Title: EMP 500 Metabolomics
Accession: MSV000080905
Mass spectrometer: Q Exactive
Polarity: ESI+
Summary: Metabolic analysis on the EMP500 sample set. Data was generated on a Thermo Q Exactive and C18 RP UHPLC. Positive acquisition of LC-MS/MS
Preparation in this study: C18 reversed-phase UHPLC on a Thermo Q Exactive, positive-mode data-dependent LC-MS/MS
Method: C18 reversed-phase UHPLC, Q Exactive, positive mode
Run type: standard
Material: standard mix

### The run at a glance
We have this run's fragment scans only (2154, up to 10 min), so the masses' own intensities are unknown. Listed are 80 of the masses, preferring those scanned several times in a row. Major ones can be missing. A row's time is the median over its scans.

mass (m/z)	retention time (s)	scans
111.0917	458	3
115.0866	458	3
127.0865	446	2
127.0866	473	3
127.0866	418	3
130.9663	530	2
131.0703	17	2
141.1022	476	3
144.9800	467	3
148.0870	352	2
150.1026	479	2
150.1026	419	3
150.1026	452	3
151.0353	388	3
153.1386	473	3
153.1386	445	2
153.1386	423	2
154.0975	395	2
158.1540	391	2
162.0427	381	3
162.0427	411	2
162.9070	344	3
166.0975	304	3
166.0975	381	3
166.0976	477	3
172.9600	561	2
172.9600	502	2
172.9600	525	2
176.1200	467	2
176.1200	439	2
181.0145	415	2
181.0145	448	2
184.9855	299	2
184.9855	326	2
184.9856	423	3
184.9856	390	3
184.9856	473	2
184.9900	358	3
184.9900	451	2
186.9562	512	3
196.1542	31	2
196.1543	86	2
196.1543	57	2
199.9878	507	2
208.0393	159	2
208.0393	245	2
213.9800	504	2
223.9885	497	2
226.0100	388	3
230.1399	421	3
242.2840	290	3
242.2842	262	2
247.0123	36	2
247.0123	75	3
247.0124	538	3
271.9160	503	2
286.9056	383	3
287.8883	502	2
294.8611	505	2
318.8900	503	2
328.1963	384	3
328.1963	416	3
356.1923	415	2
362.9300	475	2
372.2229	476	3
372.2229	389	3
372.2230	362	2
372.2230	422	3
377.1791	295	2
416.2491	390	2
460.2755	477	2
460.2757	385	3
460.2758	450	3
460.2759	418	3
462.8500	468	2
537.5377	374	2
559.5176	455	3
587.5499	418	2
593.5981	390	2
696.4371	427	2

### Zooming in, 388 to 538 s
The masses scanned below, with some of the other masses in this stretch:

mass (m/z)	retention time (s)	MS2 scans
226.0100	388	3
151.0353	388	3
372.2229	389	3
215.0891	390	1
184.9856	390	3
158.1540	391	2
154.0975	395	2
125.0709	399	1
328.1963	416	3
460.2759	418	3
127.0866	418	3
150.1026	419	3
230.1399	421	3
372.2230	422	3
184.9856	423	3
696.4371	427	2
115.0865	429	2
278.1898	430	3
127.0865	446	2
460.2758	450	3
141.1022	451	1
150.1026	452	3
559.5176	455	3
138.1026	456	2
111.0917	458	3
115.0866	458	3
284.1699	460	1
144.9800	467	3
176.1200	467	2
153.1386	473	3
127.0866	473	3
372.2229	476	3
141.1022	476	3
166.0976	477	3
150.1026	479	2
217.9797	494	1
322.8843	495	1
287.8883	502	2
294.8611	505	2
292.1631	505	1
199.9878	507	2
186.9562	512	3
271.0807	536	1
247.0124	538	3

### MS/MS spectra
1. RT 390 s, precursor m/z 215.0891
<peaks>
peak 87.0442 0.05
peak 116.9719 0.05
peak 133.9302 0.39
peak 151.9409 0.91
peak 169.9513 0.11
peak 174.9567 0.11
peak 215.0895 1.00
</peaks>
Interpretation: Reads as inorganic or metal-containing ion. (p = 0.80)

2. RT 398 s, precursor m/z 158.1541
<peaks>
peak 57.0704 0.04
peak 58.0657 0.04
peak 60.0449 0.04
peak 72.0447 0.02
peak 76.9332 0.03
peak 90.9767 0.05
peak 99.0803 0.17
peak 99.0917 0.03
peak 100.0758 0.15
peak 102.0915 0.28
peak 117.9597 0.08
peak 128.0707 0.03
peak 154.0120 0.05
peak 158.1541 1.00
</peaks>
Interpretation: C9H20NO+; most likely C9H19NO as [M+H]+. No structure assigned. (p = 0.91).
Chance of each structure for C9H19NO [M+H]+:
  0.08 N,N-dibutylformamide, CCCCN(C=O)CCCC
  0.05 N-heptylacetamide, CCCCCCCNC(C)=O
  0.05 3-methyl-N-propylpentanamide, CCCNC(=O)CC(C)CC
  0.82 not listed
Fragment ions:
  158.1541 = precursor
  102.0915 = C5H12NO+
  100.0758 = C5H10NO+
  99.0803 = C6H11O+
  72.0447 = C3H6NO+
  60.0449 = C2H6NO+
  58.0657 = C3H8N+
  57.0704 = C4H9+

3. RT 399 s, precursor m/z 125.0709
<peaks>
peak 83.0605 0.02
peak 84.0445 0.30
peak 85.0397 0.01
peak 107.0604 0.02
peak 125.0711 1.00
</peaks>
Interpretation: Composition C6H9N2O+; not identified further. (p = 1.00).
Fragment ions:
  125.0711 = precursor
  107.0604 = C6H7N2+
  85.0397 = C3H5N2O+
  84.0445 = C4H6NO+
  83.0605 = C4H7N2+

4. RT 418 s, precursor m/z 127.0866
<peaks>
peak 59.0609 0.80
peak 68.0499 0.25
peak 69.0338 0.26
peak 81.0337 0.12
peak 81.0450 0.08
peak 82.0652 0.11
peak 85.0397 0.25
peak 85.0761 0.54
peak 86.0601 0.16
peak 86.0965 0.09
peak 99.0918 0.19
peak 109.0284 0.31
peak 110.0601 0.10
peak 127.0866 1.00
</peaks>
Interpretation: C6H11N2O+; most likely C6H10N2O as [M+H]+. No structure assigned. (p = 0.91).
Chance of each structure for C6H10N2O [M+H]+:
  0.32 2,4-dimethyl-4,5-dihydro-1H-pyrimidin-6-one, CC1=NC(C)CC(=O)N1
  0.12 2,5-dimethyl-4,5-dihydro-1H-pyrimidin-6-one, CC1=NCC(C)C(=O)N1
  0.05 2-methyl-1,4,5,6-tetrahydro-1,3-diazepin-7-one, CC1=NCCCC(=O)N1
  0.51 not listed
Fragment ions:
  127.0866 = precursor
  110.0601 = C6H8NO+
  99.0918 = C5H11N2+
  86.0601 = C4H8NO+
  85.0761 = C4H9N2+
  85.0397 = C3H5N2O+
  82.0652 = C5H8N+
  81.0450 = C4H5N2+
  81.0337 = C5H5O+
  69.0338 = C4H5O+
  68.0499 = C4H6N+
  59.0609 = C2H7N2+

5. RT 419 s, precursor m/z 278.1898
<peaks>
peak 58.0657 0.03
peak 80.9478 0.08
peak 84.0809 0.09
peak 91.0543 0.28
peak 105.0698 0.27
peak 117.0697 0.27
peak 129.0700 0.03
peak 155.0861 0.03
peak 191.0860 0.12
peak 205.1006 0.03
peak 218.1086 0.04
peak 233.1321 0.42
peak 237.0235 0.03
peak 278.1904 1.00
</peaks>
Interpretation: Composition C20H24N+; not identified further. (p = 1.00).
Fragment ions:
  278.1904 = precursor
  233.1321 = C18H17+
  205.1006 = C16H13+
  191.0860 = C15H11+
  155.0861 = C12H11+
  129.0700 = C10H9+
  117.0697 = C9H9+
  105.0698 = C8H9+
  91.0543 = C7H7+
  84.0809 = C5H10N+
  58.0657 = C3H8N+

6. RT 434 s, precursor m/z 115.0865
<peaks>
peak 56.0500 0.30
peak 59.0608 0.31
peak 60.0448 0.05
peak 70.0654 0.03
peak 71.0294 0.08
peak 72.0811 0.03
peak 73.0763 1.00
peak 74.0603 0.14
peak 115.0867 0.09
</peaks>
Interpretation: C5H11N2O+; most likely C5H10N2O as [M+H]+. No structure assigned. (p = 0.90).
Chance of each structure for C5H10N2O [M+H]+:
  0.11 N-(1-aminopropylidene)acetamide, CCC(N)=NC(C)=O
  0.05 N-ethanimidoyl-N-methylacetamide, CC(=N)N(C)C(C)=O
  0.84 not listed
Fragment ions:
  115.0867 = precursor
  74.0603 = C3H8NO+
  73.0763 = C3H9N2+
  60.0448 = C2H6NO+
  59.0608 = C2H7N2+
  56.0500 = C3H6N+

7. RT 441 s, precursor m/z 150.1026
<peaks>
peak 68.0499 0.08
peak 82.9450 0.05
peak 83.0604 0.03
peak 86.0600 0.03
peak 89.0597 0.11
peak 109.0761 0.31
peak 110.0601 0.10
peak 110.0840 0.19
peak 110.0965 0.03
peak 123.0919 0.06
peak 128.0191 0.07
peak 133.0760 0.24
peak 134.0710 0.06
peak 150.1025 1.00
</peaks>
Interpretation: Composition C8H12N3+; not identified further. (p = 1.00).
Fragment ions:
  150.1025 = precursor
  134.0710 = C7H8N3+
  123.0919 = C7H11N2+
  110.0965 = C7H12N+
  109.0761 = C6H9N2+
  83.0604 = C4H7N2+
  68.0499 = C4H6N+

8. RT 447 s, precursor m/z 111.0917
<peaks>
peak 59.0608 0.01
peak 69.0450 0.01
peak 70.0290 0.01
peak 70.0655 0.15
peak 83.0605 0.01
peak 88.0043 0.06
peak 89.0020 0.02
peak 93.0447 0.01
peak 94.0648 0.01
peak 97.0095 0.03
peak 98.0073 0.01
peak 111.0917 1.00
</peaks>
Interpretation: Composition C6H11N2+; not identified further. (p = 1.00).
Fragment ions:
  111.0917 = precursor
  83.0605 = C4H7N2+
  70.0655 = C4H8N+
  69.0450 = C3H5N2+

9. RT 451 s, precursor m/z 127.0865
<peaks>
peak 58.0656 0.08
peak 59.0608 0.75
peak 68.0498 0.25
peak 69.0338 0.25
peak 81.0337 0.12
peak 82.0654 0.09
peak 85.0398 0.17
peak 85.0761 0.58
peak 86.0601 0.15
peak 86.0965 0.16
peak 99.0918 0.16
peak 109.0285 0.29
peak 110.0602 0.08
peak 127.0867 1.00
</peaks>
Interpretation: C6H11N2O+; most likely C6H10N2O as [M+H]+. No structure assigned. (p = 0.91).
Chance of each structure for C6H10N2O [M+H]+:
  0.32 2,4-dimethyl-4,5-dihydro-1H-pyrimidin-6-one, CC1=NC(C)CC(=O)N1
  0.12 2,5-dimethyl-4,5-dihydro-1H-pyrimidin-6-one, CC1=NCC(C)C(=O)N1
  0.05 2-methyl-1,4,5,6-tetrahydro-1,3-diazepin-7-one, CC1=NCCCC(=O)N1
  0.51 not listed
Fragment ions:
  127.0867 = precursor
  110.0602 = C6H8NO+
  99.0918 = C5H11N2+
  86.0601 = C4H8NO+
  85.0761 = C4H9N2+
  85.0398 = C3H5N2O+
  82.0654 = C5H8N+
  81.0337 = C5H5O+
  69.0338 = C4H5O+
  68.0498 = C4H6N+
  59.0608 = C2H7N2+
  58.0656 = C3H8N+

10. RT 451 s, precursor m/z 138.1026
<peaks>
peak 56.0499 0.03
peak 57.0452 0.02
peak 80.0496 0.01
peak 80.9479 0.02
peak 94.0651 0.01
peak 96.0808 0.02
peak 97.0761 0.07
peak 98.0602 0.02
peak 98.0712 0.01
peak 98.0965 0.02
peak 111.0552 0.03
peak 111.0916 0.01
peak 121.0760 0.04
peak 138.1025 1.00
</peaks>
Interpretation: Composition C7H12N3+; not identified further. (p = 1.00).
Fragment ions:
  138.1025 = precursor
  121.0760 = C7H9N2+
  111.0916 = C6H11N2+
  98.0965 = C6H12N+
  98.0712 = C4H8N3+
  97.0761 = C5H9N2+
  96.0808 = C6H10N+
  94.0651 = C6H8N+
  80.0496 = C5H6N+
  57.0452 = C2H5N2+
  56.0499 = C3H6N+

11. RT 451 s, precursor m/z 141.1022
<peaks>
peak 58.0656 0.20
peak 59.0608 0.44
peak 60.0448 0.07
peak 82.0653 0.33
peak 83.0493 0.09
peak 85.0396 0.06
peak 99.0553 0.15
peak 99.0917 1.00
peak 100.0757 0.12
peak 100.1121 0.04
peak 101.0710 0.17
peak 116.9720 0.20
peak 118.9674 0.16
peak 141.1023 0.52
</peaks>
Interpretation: Composition C7H13N2O+; not identified further. (p = 0.97).
Fragment ions:
  141.1023 = precursor
  101.0710 = C4H9N2O+
  100.0757 = C5H10NO+
  99.0917 = C5H11N2+
  99.0553 = C4H7N2O+
  85.0396 = C3H5N2O+
  83.0493 = C5H7O+
  82.0653 = C5H8N+
  60.0448 = C2H6NO+
  59.0608 = C2H7N2+
  58.0656 = C3H8N+

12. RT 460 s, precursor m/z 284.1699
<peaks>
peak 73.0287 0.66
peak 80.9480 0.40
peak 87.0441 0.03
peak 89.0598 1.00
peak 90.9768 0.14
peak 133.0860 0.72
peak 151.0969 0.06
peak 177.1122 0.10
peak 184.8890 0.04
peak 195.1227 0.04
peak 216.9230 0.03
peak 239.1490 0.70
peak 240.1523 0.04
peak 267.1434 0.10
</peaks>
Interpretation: C11H26NO7+; most likely C11H22O7 as [M+NH4]+. No structure assigned. (p = 0.90).
Chance of each structure for C11H22O7 [M+NH4]+:
  0.18 O=COCCOCCOCCOCCOCCO (in silico)
  0.82 not listed
Fragment ions:
  267.1434 = C11H23O7+
  239.1490 = C10H23O6+
  195.1227 = C8H19O5+
  177.1122 = C8H17O4+
  151.0969 = C6H15O4+
  89.0598 = C4H9O2+
  73.0287 = C3H5O2+

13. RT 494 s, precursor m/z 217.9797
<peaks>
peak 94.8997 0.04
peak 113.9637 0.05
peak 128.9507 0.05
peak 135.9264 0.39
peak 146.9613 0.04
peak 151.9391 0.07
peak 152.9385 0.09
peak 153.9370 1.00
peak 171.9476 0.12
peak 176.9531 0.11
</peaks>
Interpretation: Reads as inorganic or metal-containing ion. (p = 0.80)

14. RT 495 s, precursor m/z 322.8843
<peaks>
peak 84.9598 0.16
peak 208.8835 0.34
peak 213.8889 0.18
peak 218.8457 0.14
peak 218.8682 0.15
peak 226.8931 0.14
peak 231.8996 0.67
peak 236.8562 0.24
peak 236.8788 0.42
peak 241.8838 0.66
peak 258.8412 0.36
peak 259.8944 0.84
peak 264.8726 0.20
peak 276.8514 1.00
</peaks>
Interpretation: Reads as inorganic or metal-containing ion. (p = 0.80)

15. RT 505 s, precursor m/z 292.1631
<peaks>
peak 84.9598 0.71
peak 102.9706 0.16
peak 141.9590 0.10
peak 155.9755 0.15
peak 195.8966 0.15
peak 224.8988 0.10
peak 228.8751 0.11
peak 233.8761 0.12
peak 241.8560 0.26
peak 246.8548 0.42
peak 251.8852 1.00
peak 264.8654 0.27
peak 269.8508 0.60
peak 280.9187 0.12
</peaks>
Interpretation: No annotation.

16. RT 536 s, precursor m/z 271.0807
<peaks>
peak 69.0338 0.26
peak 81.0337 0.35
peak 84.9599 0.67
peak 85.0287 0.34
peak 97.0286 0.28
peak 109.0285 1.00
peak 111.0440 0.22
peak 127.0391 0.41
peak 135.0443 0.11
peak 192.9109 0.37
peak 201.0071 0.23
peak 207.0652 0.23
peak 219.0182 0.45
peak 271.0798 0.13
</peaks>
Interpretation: Best ion formula, uncertain: C12H15O7+. This ion alone may not settle the call. (p = 0.75).
Fragment ions:
  271.0798 = precursor
  207.0652 = C11H11O4+
  135.0443 = C8H7O2+
  127.0391 = C6H7O3+
  111.0440 = C6H7O2+
  109.0285 = C6H5O2+
  97.0286 = C5H5O2+
  85.0287 = C4H5O2+
  81.0337 = C5H5O+
  69.0338 = C4H5O+

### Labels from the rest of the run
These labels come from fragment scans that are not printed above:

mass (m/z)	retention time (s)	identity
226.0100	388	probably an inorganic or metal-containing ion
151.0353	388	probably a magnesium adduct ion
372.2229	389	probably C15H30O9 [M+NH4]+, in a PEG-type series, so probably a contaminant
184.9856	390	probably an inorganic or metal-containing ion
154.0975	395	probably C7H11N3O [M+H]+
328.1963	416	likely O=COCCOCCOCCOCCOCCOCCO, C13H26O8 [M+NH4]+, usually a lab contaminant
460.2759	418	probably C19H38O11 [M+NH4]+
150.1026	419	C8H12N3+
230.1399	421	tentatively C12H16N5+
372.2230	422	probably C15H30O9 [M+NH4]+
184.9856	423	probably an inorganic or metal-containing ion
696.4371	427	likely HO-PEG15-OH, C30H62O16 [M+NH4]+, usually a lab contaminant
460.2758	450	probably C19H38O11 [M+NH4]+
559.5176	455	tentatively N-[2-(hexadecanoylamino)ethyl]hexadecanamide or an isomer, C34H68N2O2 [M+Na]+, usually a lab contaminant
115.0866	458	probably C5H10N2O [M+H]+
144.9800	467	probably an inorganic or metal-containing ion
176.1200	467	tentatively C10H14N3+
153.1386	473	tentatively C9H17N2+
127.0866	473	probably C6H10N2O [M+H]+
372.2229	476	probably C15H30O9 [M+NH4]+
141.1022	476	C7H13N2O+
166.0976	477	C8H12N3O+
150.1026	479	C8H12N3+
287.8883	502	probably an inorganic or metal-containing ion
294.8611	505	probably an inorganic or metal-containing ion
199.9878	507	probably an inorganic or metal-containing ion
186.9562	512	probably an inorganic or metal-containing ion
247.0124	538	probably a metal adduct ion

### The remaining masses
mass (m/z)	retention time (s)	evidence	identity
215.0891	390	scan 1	probably an inorganic or metal-containing ion
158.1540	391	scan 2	probably C9H19NO [M+H]+
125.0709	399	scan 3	C6H9N2O+
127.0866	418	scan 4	probably C6H10N2O [M+H]+
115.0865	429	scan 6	probably C5H10N2O [M+H]+
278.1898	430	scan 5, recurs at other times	C20H24N+ (perhaps background, or a peak's tail)
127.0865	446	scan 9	probably C6H10N2O [M+H]+
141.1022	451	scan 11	C7H13N2O+
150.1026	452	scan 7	C8H12N3+
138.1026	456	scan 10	C7H12N3+
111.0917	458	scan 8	C6H11N2+
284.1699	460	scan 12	probably C11H22O7 [M+NH4]+
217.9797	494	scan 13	probably an inorganic or metal-containing ion
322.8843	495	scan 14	probably an inorganic or metal-containing ion
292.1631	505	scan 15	no label
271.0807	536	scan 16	tentatively C12H15O7+